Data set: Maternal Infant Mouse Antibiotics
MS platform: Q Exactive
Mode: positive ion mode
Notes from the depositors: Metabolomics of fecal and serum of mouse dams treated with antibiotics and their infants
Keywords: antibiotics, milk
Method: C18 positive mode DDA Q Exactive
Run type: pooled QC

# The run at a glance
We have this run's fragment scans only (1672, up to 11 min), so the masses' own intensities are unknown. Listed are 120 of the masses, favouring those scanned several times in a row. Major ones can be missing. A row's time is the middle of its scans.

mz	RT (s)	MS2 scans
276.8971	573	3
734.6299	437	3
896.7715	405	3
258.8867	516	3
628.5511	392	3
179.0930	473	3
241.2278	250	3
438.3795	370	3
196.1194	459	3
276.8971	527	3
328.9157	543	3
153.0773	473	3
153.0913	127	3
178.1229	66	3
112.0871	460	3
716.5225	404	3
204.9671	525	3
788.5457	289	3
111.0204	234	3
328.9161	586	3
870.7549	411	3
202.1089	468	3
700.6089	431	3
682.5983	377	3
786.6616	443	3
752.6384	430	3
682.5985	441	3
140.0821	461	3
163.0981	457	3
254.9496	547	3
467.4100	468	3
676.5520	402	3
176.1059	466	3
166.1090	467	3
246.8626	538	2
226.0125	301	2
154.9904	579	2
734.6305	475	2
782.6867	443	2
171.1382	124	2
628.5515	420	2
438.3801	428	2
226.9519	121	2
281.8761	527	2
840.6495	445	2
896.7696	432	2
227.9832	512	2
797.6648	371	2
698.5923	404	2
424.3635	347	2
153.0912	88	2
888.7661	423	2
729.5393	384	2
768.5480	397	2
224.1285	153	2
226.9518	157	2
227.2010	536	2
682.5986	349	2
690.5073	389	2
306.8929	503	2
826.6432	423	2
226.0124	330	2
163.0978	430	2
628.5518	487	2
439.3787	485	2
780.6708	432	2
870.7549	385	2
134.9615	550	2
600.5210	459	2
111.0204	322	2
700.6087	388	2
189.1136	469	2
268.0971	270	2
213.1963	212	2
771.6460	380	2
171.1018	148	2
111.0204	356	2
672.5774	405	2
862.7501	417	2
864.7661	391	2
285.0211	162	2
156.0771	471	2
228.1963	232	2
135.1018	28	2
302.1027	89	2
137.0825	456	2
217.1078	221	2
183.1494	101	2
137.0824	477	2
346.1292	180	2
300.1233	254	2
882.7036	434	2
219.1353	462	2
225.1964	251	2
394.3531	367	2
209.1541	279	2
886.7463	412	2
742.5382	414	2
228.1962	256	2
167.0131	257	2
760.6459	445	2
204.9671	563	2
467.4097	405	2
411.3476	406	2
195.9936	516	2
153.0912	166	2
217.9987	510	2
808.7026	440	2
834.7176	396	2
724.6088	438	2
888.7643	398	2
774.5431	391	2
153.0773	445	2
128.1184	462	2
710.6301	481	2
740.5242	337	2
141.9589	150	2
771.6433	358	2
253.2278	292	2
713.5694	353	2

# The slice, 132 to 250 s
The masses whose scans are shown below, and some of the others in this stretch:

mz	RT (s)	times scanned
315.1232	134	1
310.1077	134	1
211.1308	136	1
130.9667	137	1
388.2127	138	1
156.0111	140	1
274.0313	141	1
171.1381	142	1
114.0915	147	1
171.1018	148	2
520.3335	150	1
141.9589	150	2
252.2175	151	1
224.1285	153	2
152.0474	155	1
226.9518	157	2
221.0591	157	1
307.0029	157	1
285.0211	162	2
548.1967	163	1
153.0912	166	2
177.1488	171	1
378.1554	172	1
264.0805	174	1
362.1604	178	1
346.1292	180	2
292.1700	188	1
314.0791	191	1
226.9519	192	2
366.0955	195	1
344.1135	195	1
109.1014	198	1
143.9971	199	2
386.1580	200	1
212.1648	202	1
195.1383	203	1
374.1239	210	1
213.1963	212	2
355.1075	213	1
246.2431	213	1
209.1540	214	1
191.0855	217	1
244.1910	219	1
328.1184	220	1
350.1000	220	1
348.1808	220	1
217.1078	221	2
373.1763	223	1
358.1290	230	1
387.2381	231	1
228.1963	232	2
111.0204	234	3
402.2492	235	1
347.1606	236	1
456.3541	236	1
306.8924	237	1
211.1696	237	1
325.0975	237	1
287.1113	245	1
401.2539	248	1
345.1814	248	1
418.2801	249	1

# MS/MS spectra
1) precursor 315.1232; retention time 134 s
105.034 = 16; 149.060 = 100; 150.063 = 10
[M+H]+ of C18H18O5, probably Diethylene glycol dibenzoate, O=C(OCCOCCOC(=O)c1ccccc1)c1ccccc1. Confidence 0.84.
Chance of each structure for C18H18O5 [M+H]+: Diethylene glycol dibenzoate, O=C(OCCOCCOC(=O)c1ccccc1)c1ccccc1 (0.84) | not listed (0.16)

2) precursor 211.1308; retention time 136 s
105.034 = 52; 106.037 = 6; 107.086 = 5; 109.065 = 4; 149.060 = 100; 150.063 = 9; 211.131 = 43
Best ion formula, uncertain: C10H20NaO3+. A better scan would help confirm this. Some main peaks are unassigned, so the spectrum may be mixed.

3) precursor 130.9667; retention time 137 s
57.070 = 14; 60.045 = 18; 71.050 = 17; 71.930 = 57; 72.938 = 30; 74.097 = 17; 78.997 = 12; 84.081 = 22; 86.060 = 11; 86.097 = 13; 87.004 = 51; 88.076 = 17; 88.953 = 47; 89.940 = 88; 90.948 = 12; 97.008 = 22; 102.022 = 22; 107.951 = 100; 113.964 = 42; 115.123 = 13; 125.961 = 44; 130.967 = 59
Probably not a sample metabolite as such: iron adduct ion, FeC2H5NO2+. Confidence 0.97.

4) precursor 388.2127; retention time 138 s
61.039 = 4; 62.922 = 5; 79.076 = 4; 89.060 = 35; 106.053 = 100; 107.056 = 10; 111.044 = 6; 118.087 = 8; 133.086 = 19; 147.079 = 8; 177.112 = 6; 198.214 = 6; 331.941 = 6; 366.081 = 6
Low-mass fragments fit 133.086 C6H13O3+, 118.087 C5H12NO2+, 111.044 C6H7O2+, 89.060 C4H9O2+. Formula: undetermined. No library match.

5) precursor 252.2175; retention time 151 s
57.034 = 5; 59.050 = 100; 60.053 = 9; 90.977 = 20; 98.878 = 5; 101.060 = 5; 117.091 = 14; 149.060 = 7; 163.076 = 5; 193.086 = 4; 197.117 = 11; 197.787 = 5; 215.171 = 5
Formula: undetermined. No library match.

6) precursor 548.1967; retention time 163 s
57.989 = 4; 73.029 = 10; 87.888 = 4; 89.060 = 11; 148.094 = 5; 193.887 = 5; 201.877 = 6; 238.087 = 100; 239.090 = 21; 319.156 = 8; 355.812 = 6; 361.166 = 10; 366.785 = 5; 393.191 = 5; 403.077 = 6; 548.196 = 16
Low-mass fragments fit 89.060 C4H9O2+, 73.029 C3H5O2+. Formula: undetermined. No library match.

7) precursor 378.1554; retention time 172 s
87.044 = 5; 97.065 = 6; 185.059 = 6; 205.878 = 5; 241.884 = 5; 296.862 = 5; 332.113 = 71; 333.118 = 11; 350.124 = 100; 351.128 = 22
Losses from the precursor: C2H4 to 350.124, C2H6O to 332.113. Best ion formula, uncertain: C19H24NO7+. Confidence 0.75.

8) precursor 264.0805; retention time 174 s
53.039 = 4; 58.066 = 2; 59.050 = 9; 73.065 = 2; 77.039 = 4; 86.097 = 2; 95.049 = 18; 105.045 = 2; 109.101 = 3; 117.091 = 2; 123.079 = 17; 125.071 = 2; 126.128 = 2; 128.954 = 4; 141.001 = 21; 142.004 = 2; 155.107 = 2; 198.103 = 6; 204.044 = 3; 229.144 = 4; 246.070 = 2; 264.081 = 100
Tentatively N-(4,6-dimethylpyrimidin-2-yl)benzenesulfonamide, Cc1cc(C)nc(NS(=O)(=O)c2ccccc2)n1 (C12H13N3O2S, [M+H]+). Confidence 0.66. Class: Benzene and substituted derivatives.
Chance of each structure for C12H13N3O2S [M+H]+: N-(4,6-dimethylpyrimidin-2-yl)benzenesulfonamide, Cc1cc(C)nc(NS(=O)(=O)c2ccccc2)n1 (0.66) | not listed (0.34)

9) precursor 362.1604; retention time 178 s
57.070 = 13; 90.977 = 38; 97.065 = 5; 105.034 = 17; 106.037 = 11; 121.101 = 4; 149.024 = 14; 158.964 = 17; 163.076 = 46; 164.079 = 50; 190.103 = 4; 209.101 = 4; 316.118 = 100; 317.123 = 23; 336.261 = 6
Losses from the precursor: C2H6O to 316.118. Ion C19H24NO6+, likely [M+H]+ of C19H23NO6; structure open. Confidence 0.85.

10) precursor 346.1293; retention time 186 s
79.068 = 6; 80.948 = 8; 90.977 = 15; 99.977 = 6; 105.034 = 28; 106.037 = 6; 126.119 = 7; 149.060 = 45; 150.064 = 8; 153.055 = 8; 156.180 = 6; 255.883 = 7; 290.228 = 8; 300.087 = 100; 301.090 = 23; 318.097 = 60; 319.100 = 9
Losses from the precursor: C2H4 to 318.097, C2H6O to 300.087. Ion C18H20NO6+, likely [M+H]+ of C18H19NO6; structure open. Confidence 0.90.

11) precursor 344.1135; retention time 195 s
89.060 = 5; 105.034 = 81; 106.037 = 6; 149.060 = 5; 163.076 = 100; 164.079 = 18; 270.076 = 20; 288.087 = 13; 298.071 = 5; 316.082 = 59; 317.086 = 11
Losses from the precursor: C2H4 to 316.082. Ion C18H18NO6+, likely [M+H]+ of C18H17NO6; structure open. A better scan would help confirm this. Confidence 0.72.

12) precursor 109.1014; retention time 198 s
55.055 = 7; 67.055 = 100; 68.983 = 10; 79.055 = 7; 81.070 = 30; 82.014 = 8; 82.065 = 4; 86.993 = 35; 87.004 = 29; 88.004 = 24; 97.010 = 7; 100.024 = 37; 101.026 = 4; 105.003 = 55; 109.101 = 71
Losses from the precursor: C2H4 to 81.070, C3H6 to 67.055. Best ion formula, uncertain: C8H13+. May be an in-source fragment.

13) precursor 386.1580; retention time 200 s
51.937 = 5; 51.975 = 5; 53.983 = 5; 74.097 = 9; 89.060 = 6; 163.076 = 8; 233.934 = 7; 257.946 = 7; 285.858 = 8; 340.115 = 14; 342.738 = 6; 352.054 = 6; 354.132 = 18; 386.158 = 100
Losses from the precursor: CH4O to 354.132, C2H6O to 340.115. Best ion formula, uncertain: C19H25NNaO6+. A better scan would help confirm this. Confidence 0.80.

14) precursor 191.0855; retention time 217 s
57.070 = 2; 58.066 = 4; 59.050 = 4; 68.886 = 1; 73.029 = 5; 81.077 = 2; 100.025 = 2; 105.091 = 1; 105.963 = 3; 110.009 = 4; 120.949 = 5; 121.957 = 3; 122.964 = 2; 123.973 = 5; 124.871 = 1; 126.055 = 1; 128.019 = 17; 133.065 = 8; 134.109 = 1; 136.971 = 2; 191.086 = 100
Best ion formula, uncertain: C15H11+. May be an in-source fragment.

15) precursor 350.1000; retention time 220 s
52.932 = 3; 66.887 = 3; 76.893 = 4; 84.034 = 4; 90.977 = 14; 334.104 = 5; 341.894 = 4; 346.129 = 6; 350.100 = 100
The ion is C18H17NNaO5+. Another ion of the same compound would help confirm this.

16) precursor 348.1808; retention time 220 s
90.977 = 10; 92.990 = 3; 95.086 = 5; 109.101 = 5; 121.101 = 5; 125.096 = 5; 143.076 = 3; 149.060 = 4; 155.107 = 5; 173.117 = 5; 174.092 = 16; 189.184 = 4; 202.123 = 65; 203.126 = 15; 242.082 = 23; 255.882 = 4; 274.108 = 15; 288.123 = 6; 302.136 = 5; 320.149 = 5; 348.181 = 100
Losses from the precursor: C6H10O4 to 202.123. Best ion formula, uncertain: C19H26NO5+. Confidence 0.51.

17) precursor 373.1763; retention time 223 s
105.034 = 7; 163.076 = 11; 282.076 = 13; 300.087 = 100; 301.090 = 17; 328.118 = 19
Losses from the precursor: C2H7N to 328.118. Best ion formula, uncertain: C20H25N2O5+. Another ion of the same compound would help confirm this. Confidence 0.54.

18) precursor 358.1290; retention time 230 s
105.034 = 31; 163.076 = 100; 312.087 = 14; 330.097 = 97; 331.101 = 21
Losses from the precursor: C2H4 to 330.097, C2H6O to 312.087. Ion C19H20NO6+, likely [M+H]+ of C19H19NO6; structure open. Confidence 0.71.

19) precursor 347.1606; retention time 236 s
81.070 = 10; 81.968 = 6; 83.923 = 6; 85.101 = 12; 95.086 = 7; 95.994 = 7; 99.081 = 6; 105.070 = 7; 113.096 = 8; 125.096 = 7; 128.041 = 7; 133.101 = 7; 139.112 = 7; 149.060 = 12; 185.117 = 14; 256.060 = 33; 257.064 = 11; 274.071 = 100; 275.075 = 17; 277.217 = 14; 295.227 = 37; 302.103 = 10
Best ion formula, uncertain: C18H23N2O5+. Another ion of the same compound would help confirm this. Confidence 0.74.

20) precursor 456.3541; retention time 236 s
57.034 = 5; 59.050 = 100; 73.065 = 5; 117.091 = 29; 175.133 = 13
Fragment formulas: 175.133 C9H19O3+, 117.091 C6H13O2+, 73.065 C4H9O+, 59.050 C3H7O+. Ion C22H50NO8+, likely [M+NH4]+ of C22H46O8; structure open. Confidence 0.88. Class: Organooxygen compounds.

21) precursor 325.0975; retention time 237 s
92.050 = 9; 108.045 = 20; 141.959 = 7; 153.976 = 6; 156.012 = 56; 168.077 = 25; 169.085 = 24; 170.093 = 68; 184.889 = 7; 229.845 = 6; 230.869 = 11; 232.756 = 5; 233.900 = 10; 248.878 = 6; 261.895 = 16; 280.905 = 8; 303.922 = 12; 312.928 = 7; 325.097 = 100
Low-mass fragments fit 170.093 C7H12N3O2+, 168.077 C7H10N3O2+, 108.045 C6H6NO+, 92.050 C6H6N+. Formula: undetermined. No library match.

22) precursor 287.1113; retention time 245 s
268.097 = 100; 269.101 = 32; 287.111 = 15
Tentatively Coumarin 343, O=C(O)c1cc2cc3c4c(c2oc1=O)CCCN4CCC3 (C16H15NO4, [M+H]+). The selected precursor is its M+1 isotope peak. Confidence 0.63.

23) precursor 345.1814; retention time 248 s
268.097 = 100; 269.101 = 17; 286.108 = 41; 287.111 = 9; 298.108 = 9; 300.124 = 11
Losses from the precursor: C2H7N to 300.124, C3H9N to 286.108. Best ion formula, uncertain: C19H25N2O4+. Confidence 0.77.
Chance of each structure for C19H21NO4 [M+NH4]+: CCCOC(=O)c1cccc(N2C(=O)C3C4CCC(C4)C3C2=O)c1 (0.12) | CC(C)OC(=O)c1cccc(N2C(=O)C3C4CCC(C4)C3C2=O)c1 (0.08) | CC(C)OC(=O)c1cc2cc3c4c(c2oc1=O)CCCN4CCC3 (0.04) | not listed (0.76)

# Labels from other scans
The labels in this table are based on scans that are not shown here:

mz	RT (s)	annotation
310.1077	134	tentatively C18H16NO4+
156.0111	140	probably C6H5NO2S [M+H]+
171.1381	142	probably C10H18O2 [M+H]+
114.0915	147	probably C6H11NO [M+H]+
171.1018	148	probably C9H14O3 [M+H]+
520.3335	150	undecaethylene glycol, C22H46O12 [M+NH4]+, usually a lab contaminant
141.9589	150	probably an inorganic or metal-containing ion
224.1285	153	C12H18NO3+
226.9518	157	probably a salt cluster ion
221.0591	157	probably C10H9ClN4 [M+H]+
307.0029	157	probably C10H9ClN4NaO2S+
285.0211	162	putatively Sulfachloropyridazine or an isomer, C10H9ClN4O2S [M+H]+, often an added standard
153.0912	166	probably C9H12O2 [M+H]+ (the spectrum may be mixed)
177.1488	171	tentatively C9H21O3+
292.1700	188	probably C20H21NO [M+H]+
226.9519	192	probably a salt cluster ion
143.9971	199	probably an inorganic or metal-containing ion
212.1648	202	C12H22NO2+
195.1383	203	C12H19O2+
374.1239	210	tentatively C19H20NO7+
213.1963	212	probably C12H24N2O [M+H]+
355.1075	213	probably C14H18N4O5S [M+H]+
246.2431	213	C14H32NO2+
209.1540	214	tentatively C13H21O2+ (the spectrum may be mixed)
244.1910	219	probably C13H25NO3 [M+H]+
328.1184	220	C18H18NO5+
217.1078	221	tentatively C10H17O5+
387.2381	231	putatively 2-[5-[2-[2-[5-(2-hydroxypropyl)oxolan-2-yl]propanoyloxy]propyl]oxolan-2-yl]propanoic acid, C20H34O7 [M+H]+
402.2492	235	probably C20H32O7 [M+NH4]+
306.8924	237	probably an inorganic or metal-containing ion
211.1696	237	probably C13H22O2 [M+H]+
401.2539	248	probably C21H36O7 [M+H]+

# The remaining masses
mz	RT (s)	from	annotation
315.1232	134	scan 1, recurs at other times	likely Diethylene glycol dibenzoate, C18H18O5 [M+H]+, usually a lab contaminant (perhaps background, or a peak's tail)
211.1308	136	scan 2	tentatively C10H20NaO3+ (the spectrum may be mixed)
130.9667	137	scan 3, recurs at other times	probably an iron adduct ion (perhaps background, or a peak's tail)
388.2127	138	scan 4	unknown
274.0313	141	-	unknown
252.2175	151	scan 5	unknown
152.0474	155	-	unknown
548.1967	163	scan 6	unknown
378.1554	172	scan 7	tentatively C19H24NO7+
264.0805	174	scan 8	tentatively N-(4,6-dimethylpyrimidin-2-yl)benzenesulfonamide, C12H13N3O2S [M+H]+, often an added standard
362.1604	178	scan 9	probably C19H23NO6 [M+H]+
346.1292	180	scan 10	probably C18H19NO6 [M+H]+
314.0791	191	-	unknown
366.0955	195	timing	probably [M+Na]+ of the molecule that gives 344.1135 (C18H17NO6)
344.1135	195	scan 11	probably C18H17NO6 [M+H]+
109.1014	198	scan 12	tentatively C8H13+
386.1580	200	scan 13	tentatively C19H25NNaO6+
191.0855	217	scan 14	tentatively C15H11+
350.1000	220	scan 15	probably C18H17NNaO5+
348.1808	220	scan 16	tentatively C19H26NO5+
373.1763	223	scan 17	tentatively C20H25N2O5+
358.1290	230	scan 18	probably C19H19NO6 [M+H]+
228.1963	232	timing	probably [M+NH4]+ of the molecule that gives 211.1696 (C13H22O2)
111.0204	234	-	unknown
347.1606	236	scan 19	tentatively C18H23N2O5+
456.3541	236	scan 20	probably C22H46O8 [M+NH4]+
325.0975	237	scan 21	unknown
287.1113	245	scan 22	perhaps an isotope peak of C16H16NO4+
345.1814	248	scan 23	tentatively C19H25N2O4+
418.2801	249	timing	probably [M+NH4]+ of the molecule that gives 401.2539 (C21H36O7)

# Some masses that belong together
- At 195 s, 2 masses probably come from one molecule, C18H17NO6: 344.1135 [M+H]+ and 366.0955 [M+Na]+.
- At 237 s, 2 masses probably come from one molecule, C13H22O2: 211.1696 [M+H]+ and 228.1963 [M+NH4]+.
- At 248 s, 2 masses probably come from one molecule, C21H36O7: 401.2539 [M+H]+ and 418.2801 [M+NH4]+.